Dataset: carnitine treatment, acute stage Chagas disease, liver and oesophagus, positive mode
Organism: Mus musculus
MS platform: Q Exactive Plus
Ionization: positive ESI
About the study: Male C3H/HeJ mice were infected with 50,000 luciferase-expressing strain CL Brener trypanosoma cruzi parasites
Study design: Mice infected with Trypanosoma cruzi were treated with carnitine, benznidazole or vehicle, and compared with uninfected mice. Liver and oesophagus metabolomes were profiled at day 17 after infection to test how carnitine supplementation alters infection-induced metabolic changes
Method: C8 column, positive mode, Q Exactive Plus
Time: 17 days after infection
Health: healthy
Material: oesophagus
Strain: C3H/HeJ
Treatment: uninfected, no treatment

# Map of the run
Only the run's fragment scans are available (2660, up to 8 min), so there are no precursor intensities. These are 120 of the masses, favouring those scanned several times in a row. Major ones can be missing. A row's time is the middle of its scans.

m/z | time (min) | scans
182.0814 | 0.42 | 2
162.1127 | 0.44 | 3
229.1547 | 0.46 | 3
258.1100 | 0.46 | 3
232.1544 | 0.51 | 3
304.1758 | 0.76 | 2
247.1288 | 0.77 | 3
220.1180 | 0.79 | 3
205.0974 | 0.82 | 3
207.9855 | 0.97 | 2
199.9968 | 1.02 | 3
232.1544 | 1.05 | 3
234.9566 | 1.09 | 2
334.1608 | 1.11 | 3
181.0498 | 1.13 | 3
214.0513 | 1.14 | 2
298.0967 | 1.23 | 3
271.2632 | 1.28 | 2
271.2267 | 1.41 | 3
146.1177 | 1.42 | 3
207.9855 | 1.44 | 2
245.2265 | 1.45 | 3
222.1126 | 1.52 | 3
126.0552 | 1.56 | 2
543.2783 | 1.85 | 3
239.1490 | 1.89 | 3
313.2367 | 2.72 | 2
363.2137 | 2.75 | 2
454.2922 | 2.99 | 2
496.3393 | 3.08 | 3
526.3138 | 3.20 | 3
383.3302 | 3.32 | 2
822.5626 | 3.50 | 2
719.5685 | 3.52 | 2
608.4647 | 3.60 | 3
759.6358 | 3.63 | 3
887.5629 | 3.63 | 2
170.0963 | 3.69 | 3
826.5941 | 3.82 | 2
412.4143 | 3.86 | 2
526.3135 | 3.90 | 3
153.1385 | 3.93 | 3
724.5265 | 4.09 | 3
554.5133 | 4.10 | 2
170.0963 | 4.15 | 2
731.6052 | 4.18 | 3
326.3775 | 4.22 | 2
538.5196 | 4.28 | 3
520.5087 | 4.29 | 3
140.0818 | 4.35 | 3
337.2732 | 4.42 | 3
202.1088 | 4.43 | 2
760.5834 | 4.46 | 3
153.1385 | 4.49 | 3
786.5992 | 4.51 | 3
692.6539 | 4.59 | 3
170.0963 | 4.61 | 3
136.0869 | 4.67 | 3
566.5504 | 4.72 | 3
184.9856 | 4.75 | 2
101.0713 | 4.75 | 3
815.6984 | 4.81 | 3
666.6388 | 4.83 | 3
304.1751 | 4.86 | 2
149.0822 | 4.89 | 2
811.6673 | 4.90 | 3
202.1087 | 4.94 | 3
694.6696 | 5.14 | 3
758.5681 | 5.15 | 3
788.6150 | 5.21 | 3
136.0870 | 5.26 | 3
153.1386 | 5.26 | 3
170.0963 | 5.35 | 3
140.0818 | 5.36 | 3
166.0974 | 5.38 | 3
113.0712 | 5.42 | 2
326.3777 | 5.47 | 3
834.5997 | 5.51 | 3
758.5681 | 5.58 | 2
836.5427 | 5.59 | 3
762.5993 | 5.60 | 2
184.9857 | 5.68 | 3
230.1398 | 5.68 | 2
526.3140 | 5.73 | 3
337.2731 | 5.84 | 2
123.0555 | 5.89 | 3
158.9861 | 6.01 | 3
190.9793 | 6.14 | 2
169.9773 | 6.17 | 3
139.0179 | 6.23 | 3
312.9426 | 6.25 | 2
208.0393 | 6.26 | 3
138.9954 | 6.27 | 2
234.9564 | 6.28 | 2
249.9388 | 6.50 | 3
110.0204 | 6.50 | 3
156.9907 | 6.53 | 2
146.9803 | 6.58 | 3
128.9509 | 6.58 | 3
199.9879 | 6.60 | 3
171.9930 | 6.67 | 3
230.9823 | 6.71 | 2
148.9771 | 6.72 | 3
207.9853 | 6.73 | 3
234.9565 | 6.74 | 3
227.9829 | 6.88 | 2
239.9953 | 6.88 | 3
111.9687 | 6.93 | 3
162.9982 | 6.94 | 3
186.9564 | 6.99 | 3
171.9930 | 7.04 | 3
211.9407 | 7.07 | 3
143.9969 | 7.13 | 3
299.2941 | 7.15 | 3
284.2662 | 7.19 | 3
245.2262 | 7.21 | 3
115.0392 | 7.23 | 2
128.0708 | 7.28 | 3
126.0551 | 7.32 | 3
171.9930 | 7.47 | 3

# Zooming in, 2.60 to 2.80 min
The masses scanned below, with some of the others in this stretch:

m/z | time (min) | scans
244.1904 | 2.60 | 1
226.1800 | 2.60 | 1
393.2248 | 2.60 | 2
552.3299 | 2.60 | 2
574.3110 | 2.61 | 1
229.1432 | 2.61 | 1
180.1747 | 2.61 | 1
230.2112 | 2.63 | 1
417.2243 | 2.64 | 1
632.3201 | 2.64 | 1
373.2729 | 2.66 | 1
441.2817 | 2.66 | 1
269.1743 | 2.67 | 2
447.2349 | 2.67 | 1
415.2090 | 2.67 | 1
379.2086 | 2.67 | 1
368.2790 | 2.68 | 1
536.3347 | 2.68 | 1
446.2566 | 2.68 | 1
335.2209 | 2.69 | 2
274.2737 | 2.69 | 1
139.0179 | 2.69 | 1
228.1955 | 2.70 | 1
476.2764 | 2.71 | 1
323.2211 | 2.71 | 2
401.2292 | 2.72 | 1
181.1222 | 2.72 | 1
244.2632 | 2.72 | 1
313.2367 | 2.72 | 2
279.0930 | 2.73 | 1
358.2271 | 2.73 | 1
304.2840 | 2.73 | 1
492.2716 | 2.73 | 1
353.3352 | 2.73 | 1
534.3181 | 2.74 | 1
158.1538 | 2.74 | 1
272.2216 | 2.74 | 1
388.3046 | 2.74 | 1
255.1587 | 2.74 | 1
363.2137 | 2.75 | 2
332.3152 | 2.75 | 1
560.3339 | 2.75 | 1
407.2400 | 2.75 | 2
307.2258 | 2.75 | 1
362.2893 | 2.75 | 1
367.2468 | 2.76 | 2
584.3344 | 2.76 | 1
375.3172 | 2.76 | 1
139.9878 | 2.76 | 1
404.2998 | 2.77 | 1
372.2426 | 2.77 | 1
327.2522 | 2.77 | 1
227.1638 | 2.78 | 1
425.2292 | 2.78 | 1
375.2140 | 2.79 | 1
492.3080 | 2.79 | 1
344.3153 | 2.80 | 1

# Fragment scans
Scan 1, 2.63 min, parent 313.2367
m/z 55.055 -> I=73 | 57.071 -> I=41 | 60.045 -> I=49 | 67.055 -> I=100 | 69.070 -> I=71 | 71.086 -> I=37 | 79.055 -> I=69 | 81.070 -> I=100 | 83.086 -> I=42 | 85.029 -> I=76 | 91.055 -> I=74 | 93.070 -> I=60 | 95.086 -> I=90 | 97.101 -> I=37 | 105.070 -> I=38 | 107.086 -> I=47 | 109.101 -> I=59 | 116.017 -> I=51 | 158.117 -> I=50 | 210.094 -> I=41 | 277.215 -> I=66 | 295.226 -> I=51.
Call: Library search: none. Formula: undetermined. By mass alone: 109.101 C8H13+, 107.086 C8H11+, 105.070 C8H9+, 97.101 C7H13+, 95.086 C7H11+, 93.070 C7H9+, 91.055 C7H7+, 85.029 C4H5O2+, 83.086 C6H11+, 81.070 C6H9+, 79.055 C6H7+, 71.086 C5H11+, 69.070 C5H9+, 67.055 C5H7+, 60.045 C2H6NO+, 57.071 C4H9+, 55.055 C4H7+. Possible markers: 91.055 (benzyl or tropylium).

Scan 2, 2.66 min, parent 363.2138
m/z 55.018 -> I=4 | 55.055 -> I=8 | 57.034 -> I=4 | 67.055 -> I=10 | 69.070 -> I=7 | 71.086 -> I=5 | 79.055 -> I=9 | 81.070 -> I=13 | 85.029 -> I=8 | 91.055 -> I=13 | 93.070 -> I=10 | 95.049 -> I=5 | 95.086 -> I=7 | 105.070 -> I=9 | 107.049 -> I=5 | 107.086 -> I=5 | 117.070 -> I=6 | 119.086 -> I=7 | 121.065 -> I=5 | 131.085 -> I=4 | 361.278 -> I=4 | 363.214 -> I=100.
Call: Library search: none. Formula: undetermined. By mass alone: 131.085 C10H11+, 121.065 C8H9O+, 119.086 C9H11+, 117.070 C9H9+, 107.086 C8H11+, 107.049 C7H7O+, 105.070 C8H9+, 95.086 C7H11+, 95.049 C6H7O+, 93.070 C7H9+, 91.055 C7H7+, 85.029 C4H5O2+, 81.070 C6H9+, 79.055 C6H7+, 71.086 C5H11+, 69.070 C5H9+, 67.055 C5H7+, 57.034 C3H5O+, 55.055 C4H7+, 55.018 C3H3O+. Possible markers: 91.055 (benzyl or tropylium).

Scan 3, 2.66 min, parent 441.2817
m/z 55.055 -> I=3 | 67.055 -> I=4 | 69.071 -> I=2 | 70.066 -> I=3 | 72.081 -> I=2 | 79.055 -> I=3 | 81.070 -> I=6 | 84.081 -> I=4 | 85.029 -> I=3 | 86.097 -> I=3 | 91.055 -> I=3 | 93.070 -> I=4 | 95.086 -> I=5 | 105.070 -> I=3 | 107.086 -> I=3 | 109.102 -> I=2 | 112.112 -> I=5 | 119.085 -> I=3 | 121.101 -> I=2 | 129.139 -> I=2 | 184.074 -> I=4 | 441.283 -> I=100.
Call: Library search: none. Ranked ion formulas (unconfirmed): C20H37N6O5+, score 0.14. By mass alone: 129.139 C7H17N2+, 121.101 C9H13+, 119.085 C9H11+, 112.112 C7H14N+, 109.102 C8H13+, 107.086 C8H11+, 105.070 C8H9+, 95.086 C7H11+, 93.070 C7H9+, 91.055 C7H7+, 86.097 C5H12N+, 85.029 C4H5O2+, 84.081 C5H10N+, 81.070 C6H9+, 79.055 C6H7+, 72.081 C4H10N+, 70.066 C4H8N+, 69.071 C5H9+, 67.055 C5H7+, 55.055 C4H7+. Possible markers: 91.055 (benzyl or tropylium), 84.081 (lysine or pipecolate immonium), 70.066 (proline immonium).

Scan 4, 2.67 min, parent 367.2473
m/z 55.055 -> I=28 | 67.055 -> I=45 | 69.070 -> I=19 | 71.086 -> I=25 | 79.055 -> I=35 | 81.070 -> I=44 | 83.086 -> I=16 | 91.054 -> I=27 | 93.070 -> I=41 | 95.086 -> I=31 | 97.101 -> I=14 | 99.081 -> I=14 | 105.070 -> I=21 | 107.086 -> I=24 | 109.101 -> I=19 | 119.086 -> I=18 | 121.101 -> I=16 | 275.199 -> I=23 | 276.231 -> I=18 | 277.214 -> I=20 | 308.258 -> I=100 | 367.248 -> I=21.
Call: Ion formula probably C21H35O5+.
Peak formulas, by exact mass:
367.248 C21H35O5+ (precursor)
121.101 C9H13+
119.086 C9H11+
109.101 C8H13+
107.086 C8H11+
105.070 C8H9+
99.081 C6H11O+
97.101 C7H13+
95.086 C7H11+
93.070 C7H9+
91.054 C7H7+
83.086 C6H11+
81.070 C6H9+
79.055 C6H7+
71.086 C5H11+
69.070 C5H9+
67.055 C5H7+
55.055 C4H7+

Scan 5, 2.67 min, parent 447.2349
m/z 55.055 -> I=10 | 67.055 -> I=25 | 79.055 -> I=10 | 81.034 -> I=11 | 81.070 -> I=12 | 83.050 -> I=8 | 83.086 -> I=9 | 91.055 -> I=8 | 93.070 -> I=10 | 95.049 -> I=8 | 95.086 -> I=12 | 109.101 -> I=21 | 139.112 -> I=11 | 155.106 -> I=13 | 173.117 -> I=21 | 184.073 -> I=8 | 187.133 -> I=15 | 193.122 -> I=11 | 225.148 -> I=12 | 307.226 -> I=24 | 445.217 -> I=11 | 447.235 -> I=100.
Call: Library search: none. Formula: undetermined. By mass alone: 109.101 C8H13+, 95.086 C7H11+, 95.049 C6H7O+, 93.070 C7H9+, 91.055 C7H7+, 83.086 C6H11+, 83.050 C5H7O+, 81.070 C6H9+, 81.034 C5H5O+, 79.055 C6H7+, 67.055 C5H7+, 55.055 C4H7+. Possible markers: 91.055 (benzyl or tropylium).

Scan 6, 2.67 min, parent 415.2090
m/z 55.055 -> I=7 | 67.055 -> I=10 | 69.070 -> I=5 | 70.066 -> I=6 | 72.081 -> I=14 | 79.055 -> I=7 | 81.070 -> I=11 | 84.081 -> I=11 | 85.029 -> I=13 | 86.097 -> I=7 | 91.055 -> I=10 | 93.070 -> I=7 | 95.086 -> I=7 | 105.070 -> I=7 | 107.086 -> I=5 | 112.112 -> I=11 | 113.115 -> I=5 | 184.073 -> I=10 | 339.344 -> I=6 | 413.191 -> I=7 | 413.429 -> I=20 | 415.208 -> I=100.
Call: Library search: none. Formula: undetermined. By mass alone: 112.112 C7H14N+, 107.086 C8H11+, 105.070 C8H9+, 95.086 C7H11+, 93.070 C7H9+, 91.055 C7H7+, 86.097 C5H12N+, 85.029 C4H5O2+, 84.081 C5H10N+, 81.070 C6H9+, 79.055 C6H7+, 72.081 C4H10N+, 70.066 C4H8N+, 69.070 C5H9+, 67.055 C5H7+, 55.055 C4H7+. Possible markers: 91.055 (benzyl or tropylium), 84.081 (lysine or pipecolate immonium), 70.066 (proline immonium).

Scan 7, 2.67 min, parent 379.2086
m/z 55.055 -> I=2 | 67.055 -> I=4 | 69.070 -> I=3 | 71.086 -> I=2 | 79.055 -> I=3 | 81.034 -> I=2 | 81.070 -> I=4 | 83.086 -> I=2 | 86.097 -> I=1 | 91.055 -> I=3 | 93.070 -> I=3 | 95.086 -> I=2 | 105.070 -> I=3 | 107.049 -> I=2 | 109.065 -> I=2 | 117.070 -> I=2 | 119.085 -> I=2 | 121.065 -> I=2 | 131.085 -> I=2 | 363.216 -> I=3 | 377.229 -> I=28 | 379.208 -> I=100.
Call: Likely formula C19H32O6 ([M+Na]+, ion C19H32NaO6+).

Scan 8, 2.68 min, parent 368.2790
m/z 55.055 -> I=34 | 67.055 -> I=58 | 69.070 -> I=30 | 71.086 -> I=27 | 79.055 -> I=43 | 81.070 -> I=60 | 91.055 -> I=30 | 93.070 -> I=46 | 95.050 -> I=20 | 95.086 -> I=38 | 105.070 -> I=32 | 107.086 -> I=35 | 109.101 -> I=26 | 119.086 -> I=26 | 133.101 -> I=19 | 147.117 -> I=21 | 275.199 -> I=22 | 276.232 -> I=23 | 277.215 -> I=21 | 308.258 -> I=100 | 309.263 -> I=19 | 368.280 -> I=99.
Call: The ion is C21H38NO4+.
Peak formulas, by exact mass:
368.280 C21H38NO4+ (precursor)
276.232 C18H30NO+ (loss of C3H8O3)
147.117 C11H15+
133.101 C10H13+
119.086 C9H11+
109.101 C8H13+
107.086 C8H11+
105.070 C8H9+
95.086 C7H11+
95.050 C6H7O+
93.070 C7H9+
91.055 C7H7+
81.070 C6H9+
79.055 C6H7+
71.086 C5H11+
69.070 C5H9+
67.055 C5H7+
55.055 C4H7+

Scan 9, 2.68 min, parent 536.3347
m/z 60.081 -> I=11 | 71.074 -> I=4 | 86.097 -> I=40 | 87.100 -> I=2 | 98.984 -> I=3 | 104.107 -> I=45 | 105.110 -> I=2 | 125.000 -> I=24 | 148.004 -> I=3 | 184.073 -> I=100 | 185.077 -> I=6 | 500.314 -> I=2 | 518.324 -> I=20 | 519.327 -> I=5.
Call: Likely formula C26H50NO8P ([M+H]+, ion C26H51NO8P+). Likely class: Glycerophospholipids.
Peak formulas, by exact mass:
518.324 C26H49NO7P+ (loss of H2O)
184.073 C5H15NO4P+
125.000 C2H6O4P+
104.107 C5H14NO+
86.097 C5H12N+
60.081 C3H10N+

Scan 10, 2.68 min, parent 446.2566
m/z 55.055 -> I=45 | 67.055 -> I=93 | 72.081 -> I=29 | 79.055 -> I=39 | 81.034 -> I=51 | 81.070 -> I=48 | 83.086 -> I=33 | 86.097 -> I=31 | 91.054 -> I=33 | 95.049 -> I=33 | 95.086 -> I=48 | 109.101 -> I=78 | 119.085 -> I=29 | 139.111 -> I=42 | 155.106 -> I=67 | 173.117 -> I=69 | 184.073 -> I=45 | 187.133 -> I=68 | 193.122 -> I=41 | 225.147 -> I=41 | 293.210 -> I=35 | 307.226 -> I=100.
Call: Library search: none. Formula: undetermined. By mass alone: 119.085 C9H11+, 109.101 C8H13+, 95.086 C7H11+, 95.049 C6H7O+, 91.054 C7H7+, 86.097 C5H12N+, 83.086 C6H11+, 81.070 C6H9+, 81.034 C5H5O+, 79.055 C6H7+, 72.081 C4H10N+, 67.055 C5H7+, 55.055 C4H7+. Possible markers: 91.054 (benzyl or tropylium).

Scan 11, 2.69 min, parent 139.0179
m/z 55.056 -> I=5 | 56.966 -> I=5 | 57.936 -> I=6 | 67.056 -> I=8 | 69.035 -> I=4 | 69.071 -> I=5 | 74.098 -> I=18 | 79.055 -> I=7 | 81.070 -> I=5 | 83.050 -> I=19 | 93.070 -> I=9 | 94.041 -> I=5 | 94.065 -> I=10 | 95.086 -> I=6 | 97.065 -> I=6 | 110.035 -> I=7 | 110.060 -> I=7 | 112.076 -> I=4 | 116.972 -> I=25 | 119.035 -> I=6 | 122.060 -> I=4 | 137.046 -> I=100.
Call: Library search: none. Formula: undetermined.

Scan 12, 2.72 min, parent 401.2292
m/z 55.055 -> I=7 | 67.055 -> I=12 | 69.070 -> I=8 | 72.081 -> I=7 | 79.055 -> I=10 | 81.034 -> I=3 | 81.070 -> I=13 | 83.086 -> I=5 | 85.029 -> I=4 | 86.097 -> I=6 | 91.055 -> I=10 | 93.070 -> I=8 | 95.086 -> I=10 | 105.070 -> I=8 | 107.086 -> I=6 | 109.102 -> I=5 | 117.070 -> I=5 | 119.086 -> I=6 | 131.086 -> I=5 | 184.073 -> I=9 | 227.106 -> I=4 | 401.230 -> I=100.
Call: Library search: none. Ranked ion formulas (unconfirmed): C19H33N2O7+, score 0.09. By mass alone: 131.086 C10H11+, 119.086 C9H11+, 117.070 C9H9+, 109.102 C8H13+, 107.086 C8H11+, 105.070 C8H9+, 95.086 C7H11+, 93.070 C7H9+, 91.055 C7H7+, 86.097 C5H12N+, 85.029 C4H5O2+, 83.086 C6H11+, 81.070 C6H9+, 81.034 C5H5O+, 79.055 C6H7+, 72.081 C4H10N+, 69.070 C5H9+, 67.055 C5H7+, 55.055 C4H7+. Possible markers: 91.055 (benzyl or tropylium).

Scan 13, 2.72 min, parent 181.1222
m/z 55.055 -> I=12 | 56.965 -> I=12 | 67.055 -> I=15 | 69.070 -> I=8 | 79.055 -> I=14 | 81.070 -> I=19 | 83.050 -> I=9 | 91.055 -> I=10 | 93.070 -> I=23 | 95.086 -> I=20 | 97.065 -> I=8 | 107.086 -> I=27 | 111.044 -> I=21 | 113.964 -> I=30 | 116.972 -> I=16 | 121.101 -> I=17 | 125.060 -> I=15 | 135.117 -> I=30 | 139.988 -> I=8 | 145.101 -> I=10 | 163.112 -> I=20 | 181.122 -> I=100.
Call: The ion is C11H17O2+. Possibly formed in the source.
Peak formulas, by exact mass:
181.122 C11H17O2+ (precursor)
163.112 C11H15O+ (loss of H2O)
145.101 C11H13+ (loss of 2 H2O)
135.117 C10H15+ (loss of CH2O2)
125.060 C7H9O2+ (loss of C4H8)
121.101 C9H13+ (loss of C2H4O2)
111.044 C6H7O2+ (loss of C5H10)
107.086 C8H11+ (loss of C3H6O2)
97.065 C6H9O+ (loss of C5H8O)
95.086 C7H11+ (loss of C4H6O2)
93.070 C7H9+ (loss of C4H8O2)
91.055 C7H7+ (loss of C4H10O2)
83.050 C5H7O+ (loss of C6H10O)
81.070 C6H9+
79.055 C6H7+
69.070 C5H9+
67.055 C5H7+
55.055 C4H7+

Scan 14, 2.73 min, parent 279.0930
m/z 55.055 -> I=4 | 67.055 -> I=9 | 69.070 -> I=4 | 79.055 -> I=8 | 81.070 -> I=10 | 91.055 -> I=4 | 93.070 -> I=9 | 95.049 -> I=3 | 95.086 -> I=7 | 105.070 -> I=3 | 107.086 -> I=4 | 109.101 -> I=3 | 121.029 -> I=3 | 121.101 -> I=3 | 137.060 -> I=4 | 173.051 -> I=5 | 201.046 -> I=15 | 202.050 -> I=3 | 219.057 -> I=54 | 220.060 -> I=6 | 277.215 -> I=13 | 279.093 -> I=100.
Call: Ion formula probably C18H16OP+.

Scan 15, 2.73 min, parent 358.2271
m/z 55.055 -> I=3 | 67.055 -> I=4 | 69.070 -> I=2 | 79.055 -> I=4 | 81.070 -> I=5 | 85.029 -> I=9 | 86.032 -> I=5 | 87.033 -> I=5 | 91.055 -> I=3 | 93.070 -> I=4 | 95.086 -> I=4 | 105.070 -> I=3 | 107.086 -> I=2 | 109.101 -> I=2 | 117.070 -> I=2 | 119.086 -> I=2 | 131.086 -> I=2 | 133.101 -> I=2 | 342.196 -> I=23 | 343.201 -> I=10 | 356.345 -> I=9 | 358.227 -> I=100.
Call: Ion formula probably C24H28N3+.

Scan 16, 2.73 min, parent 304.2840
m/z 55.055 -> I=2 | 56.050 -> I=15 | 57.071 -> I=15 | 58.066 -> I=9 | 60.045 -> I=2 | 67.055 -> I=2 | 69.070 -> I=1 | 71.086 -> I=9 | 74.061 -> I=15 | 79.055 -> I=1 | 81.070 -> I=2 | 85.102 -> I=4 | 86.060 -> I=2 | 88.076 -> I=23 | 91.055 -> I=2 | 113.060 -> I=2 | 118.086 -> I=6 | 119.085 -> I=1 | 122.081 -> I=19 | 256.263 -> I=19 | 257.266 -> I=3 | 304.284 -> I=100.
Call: [M+H]+ of C17H37NO3; a weak lead is N,N-bis(2-hydroxyethyl)tridecan-1-amine oxide, CCCCCCCCCCCCC[N+]([O-])(CCO)CCO or something close to it.
Peak formulas, by exact mass:
304.284 C17H38NO3+ (precursor)
122.081 C4H12NO3+
119.085 C9H11+
118.086 C5H12NO2+
113.060 C6H9O2+
91.055 C7H7+
88.076 C4H10NO+
86.060 C4H8NO+
85.102 C6H13+
81.070 C6H9+
79.055 C6H7+
74.061 C3H8NO+
71.086 C5H11+
69.070 C5H9+
67.055 C5H7+
60.045 C2H6NO+
58.066 C3H8N+
57.071 C4H9+
56.050 C3H6N+
55.055 C4H7+

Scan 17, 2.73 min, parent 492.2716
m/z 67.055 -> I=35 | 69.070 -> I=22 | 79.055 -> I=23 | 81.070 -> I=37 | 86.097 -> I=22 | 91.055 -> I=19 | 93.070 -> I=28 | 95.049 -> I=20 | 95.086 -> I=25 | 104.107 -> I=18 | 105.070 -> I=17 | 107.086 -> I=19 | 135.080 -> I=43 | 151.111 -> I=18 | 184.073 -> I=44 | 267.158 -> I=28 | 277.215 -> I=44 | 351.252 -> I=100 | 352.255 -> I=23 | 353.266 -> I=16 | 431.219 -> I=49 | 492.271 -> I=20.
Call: Ion formula probably C23H43NO8P+. Likely class: Glycerophospholipids.
Peak formulas, by exact mass:
492.271 C23H43NO8P+ (precursor)
431.219 C21H36O7P+ (loss of C2H7NO)
351.252 C21H35O4+
184.073 C5H15NO4P+
151.111 C10H15O+
135.080 C9H11O+
107.086 C8H11+
105.070 C8H9+
104.107 C5H14NO+
95.086 C7H11+
95.049 C6H7O+
93.070 C7H9+
91.055 C7H7+
86.097 C5H12N+
81.070 C6H9+
79.055 C6H7+
69.070 C5H9+
67.055 C5H7+

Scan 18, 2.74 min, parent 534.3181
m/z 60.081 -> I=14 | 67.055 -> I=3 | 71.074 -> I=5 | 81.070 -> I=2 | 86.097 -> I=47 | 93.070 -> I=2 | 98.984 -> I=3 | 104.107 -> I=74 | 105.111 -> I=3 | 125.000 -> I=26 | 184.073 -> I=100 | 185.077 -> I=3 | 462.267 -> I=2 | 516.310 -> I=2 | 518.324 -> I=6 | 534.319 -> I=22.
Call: Likely the lipid PC 18:2 (C26H48NO8P, [M+H]+).
Peak formulas, by exact mass:
534.319 C26H49NO8P+ (precursor)
184.073 C5H15NO4P+
125.000 C2H6O4P+
104.107 C5H14NO+
86.097 C5H12N+
60.081 C3H10N+

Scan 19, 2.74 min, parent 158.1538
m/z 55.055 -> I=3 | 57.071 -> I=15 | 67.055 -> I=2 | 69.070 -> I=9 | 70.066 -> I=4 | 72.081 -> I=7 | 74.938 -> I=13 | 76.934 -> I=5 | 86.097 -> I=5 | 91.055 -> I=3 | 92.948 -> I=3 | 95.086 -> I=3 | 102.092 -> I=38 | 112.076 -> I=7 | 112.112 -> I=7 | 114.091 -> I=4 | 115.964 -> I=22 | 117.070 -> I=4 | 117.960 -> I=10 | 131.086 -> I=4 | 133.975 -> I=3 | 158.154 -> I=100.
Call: Likely formula C9H19NO ([M+H]+, ion C9H20NO+).
Peak formulas, by exact mass:
158.154 C9H20NO+ (precursor)
114.091 C6H12NO+ (loss of C3H8)
112.112 C7H14N+ (loss of C2H6O)
102.092 C5H12NO+ (loss of C4H8)
95.086 C7H11+
86.097 C5H12N+ (loss of C4H8O)
72.081 C4H10N+ (loss of C5H10O)
70.066 C4H8N+ (loss of C5H12O)
69.070 C5H9+ (loss of C4H11NO)
67.055 C5H7+
57.071 C4H9+
55.055 C4H7+

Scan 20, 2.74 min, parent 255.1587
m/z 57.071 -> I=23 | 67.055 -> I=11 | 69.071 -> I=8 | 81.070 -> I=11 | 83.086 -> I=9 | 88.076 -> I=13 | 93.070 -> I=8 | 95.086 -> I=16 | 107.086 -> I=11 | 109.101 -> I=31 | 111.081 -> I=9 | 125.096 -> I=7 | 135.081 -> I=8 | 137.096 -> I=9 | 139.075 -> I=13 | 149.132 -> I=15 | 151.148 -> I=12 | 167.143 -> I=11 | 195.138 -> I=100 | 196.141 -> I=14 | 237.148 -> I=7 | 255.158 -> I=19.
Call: Likely formula C14H22O4 ([M+H]+, ion C14H23O4+).
Peak formulas, by exact mass:
255.158 C14H23O4+ (precursor)
195.138 C12H19O2+ (loss of C2H4O2)
167.143 C11H19O+ (loss of C3H4O3)
151.148 C11H19+
149.132 C11H17+
139.075 C8H11O2+
137.096 C9H13O+
135.081 C9H11O+
125.096 C8H13O+
111.081 C7H11O+
109.101 C8H13+
107.086 C8H11+
95.086 C7H11+
93.070 C7H9+
83.086 C6H11+
81.070 C6H9+

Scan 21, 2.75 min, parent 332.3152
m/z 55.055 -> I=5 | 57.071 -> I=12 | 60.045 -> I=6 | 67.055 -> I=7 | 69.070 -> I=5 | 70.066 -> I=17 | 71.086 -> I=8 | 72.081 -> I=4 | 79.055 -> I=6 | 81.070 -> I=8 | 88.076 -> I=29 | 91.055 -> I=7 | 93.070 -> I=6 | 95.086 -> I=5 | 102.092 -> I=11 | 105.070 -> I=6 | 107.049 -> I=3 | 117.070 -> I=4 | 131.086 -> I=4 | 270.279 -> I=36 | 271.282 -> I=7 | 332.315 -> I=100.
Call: Ion formula probably C19H42NO3+.
Peak formulas, by exact mass:
332.315 C19H42NO3+ (precursor)
270.279 C17H36NO+ (loss of C2H6O2)
105.070 C8H9+
95.086 C7H11+
93.070 C7H9+
91.055 C7H7+
81.070 C6H9+
79.055 C6H7+
71.086 C5H11+
69.070 C5H9+
67.055 C5H7+
57.071 C4H9+
55.055 C4H7+

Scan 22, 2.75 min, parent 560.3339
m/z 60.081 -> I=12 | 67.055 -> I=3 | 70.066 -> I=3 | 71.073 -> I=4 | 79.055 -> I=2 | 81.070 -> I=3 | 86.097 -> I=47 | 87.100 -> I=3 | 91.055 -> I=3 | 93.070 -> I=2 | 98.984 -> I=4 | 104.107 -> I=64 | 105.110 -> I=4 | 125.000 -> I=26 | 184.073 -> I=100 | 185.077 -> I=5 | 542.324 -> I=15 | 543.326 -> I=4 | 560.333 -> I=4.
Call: Likely formula C28H50NO8P ([M+H]+, ion C28H51NO8P+). Likely class: Glycerophospholipids.
Peak formulas, by exact mass:
560.333 C28H51NO8P+ (precursor)
542.324 C28H49NO7P+ (loss of H2O)
184.073 C5H15NO4P+
125.000 C2H6O4P+
104.107 C5H14NO+
98.984 H4O4P+
86.097 C5H12N+
60.081 C3H10N+

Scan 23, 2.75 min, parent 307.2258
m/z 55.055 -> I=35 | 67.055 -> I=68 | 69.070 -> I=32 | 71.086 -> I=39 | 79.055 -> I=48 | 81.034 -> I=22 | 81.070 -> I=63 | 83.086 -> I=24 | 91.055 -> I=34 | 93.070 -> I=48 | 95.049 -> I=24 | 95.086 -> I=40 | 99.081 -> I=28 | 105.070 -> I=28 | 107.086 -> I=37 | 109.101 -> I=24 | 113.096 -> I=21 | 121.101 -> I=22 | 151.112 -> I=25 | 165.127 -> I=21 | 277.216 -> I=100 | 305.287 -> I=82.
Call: The ion is C19H31O3+.
Peak formulas, by exact mass:
165.127 C11H17O+
151.112 C10H15O+
121.101 C9H13+
113.096 C7H13O+
109.101 C8H13+
107.086 C8H11+
105.070 C8H9+
99.081 C6H11O+
95.086 C7H11+
95.049 C6H7O+
93.070 C7H9+
91.055 C7H7+
83.086 C6H11+
81.070 C6H9+
81.034 C5H5O+
79.055 C6H7+
71.086 C5H11+
69.070 C5H9+
67.055 C5H7+
55.055 C4H7+

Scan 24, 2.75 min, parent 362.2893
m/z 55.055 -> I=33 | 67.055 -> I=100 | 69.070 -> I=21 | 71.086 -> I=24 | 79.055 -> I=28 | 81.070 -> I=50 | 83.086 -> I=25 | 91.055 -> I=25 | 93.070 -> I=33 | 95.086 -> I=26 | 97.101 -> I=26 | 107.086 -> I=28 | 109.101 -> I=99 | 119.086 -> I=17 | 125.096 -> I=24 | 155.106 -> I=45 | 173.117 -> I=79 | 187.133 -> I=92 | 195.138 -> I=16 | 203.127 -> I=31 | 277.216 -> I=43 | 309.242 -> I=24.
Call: Likely formula C19H36O5 ([M+NH4]+, ion C19H40NO5+).
Peak formulas, by exact mass:
309.242 C19H33O3+ (loss of 2 H2O + NH3)
203.127 C10H19O4+
195.138 C12H19O2+
187.133 C10H19O3+
173.117 C9H17O3+
155.106 C9H15O2+
125.096 C8H13O+
119.086 C9H11+
109.101 C8H13+
107.086 C8H11+
97.101 C7H13+
95.086 C7H11+
93.070 C7H9+
91.055 C7H7+
83.086 C6H11+
81.070 C6H9+
79.055 C6H7+
71.086 C5H11+
69.070 C5H9+
67.055 C5H7+
55.055 C4H7+

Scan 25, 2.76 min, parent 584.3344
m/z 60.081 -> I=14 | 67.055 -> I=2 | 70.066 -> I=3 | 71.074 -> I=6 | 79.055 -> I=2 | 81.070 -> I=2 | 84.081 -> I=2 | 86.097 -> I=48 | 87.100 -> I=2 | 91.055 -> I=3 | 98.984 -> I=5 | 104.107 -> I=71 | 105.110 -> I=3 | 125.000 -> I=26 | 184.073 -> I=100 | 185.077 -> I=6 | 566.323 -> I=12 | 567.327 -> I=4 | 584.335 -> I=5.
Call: Tentatively the lipid LPC 22:6;O (C30H50NO8P, [M+H]+).
Peak formulas, by exact mass:
584.335 C30H51NO8P+ (precursor)
566.323 C30H49NO7P+ (loss of H2O)
184.073 C5H15NO4P+
125.000 C2H6O4P+
104.107 C5H14NO+
98.984 H4O4P+
86.097 C5H12N+
60.081 C3H10N+

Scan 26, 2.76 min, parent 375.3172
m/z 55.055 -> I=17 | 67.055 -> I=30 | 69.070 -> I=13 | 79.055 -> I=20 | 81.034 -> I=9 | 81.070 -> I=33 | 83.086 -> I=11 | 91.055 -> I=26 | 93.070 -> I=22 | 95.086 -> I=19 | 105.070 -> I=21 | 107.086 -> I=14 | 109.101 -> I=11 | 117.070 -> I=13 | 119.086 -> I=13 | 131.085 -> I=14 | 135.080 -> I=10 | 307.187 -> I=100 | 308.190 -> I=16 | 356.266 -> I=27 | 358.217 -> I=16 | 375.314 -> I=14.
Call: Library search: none. Formula: undetermined. By mass alone: 131.085 C10H11+, 119.086 C9H11+, 117.070 C9H9+, 109.101 C8H13+, 107.086 C8H11+, 105.070 C8H9+, 95.086 C7H11+, 93.070 C7H9+, 91.055 C7H7+, 83.086 C6H11+, 81.070 C6H9+, 81.034 C5H5O+, 79.055 C6H7+, 69.070 C5H9+, 67.055 C5H7+, 55.055 C4H7+. Possible markers: 91.055 (benzyl or tropylium).

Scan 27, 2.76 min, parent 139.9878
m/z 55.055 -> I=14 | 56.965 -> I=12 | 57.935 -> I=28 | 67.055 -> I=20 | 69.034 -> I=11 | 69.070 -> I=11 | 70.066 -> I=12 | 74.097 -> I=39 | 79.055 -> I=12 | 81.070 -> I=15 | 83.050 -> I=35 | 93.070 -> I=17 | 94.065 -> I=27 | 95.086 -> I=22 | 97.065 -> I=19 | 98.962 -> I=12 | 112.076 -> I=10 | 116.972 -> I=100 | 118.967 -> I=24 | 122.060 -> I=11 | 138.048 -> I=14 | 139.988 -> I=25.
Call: Reads as inorganic or metal-containing ion. This scan alone may not settle the call.

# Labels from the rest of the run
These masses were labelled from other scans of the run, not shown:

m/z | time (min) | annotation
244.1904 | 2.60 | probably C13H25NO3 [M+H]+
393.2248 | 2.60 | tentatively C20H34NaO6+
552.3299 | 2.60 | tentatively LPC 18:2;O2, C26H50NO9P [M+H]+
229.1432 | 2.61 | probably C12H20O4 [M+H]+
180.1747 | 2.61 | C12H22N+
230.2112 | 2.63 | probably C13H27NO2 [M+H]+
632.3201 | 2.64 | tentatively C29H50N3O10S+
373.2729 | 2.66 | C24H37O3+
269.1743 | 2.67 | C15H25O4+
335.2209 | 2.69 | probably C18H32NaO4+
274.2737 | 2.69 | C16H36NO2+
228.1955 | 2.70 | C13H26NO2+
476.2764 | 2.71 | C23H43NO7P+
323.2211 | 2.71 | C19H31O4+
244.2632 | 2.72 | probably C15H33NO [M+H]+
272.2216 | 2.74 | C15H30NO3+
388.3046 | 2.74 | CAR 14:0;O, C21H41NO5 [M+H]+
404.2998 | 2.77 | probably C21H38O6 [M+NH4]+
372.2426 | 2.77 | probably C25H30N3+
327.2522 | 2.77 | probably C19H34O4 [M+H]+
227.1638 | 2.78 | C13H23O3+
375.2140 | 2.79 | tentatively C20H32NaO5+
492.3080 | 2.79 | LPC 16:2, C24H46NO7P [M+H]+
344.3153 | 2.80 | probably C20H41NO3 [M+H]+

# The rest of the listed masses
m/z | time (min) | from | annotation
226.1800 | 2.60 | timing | probably [M+H-H2O]+ of the molecule that gives 244.1904 (C13H25NO3)
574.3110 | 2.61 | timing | probably [M+Na]+ of the molecule that gives 552.3299 (tentatively LPC 18:2;O2)
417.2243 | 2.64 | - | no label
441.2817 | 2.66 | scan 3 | no label
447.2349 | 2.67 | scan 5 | no label
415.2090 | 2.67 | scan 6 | no label
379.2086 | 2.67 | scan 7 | probably C19H32O6 [M+Na]+
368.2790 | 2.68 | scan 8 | C21H38NO4+
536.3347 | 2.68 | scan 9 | probably C26H50NO8P [M+H]+
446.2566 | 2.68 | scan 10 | no label
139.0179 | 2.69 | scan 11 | no label
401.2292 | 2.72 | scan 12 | no label
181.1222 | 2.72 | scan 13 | C11H17O2+
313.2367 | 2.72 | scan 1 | no label
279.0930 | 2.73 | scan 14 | tentatively C18H16OP+
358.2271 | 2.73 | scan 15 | tentatively C24H28N3+
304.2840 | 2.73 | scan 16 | tentatively N,N-bis(2-hydroxyethyl)tridecan-1-amine oxide or an isomer, C17H37NO3 [M+H]+, usually a lab contaminant
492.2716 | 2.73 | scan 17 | tentatively C23H43NO8P+
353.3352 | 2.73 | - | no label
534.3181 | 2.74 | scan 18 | likely PC 18:2, C26H48NO8P [M+H]+
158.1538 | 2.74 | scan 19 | probably C9H19NO [M+H]+
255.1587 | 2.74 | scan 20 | probably C14H22O4 [M+H]+
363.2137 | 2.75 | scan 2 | no label
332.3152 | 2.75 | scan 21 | tentatively C19H42NO3+
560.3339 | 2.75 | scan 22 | probably C28H50NO8P [M+H]+
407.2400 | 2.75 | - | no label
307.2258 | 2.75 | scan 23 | C19H31O3+
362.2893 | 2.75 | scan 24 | probably C19H36O5 [M+NH4]+
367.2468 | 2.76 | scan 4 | tentatively C21H35O5+
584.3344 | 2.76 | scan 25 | tentatively LPC 22:6;O, C30H50NO8P [M+H]+
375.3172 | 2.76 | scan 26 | no label
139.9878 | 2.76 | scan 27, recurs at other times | probably an inorganic or metal-containing ion (perhaps background, or a peak's tail)
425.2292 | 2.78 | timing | probably [M+K]+ of the molecule that gives 404.2998 (C21H38O6)

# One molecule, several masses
- At 2.60 min, 2 masses probably come from one molecule, C13H25NO3: 244.1904 [M+H]+ and 226.1800 [M+H-H2O]+.
- At 2.60 min, 2 masses probably come from one molecule, tentatively LPC 18:2;O2 (C26H50NO9P): 552.3299 [M+H]+ and 574.3110 [M+Na]+.
- At 2.77 min, 2 masses probably come from one molecule, C21H38O6: 404.2998 [M+NH4]+ and 425.2292 [M+K]+.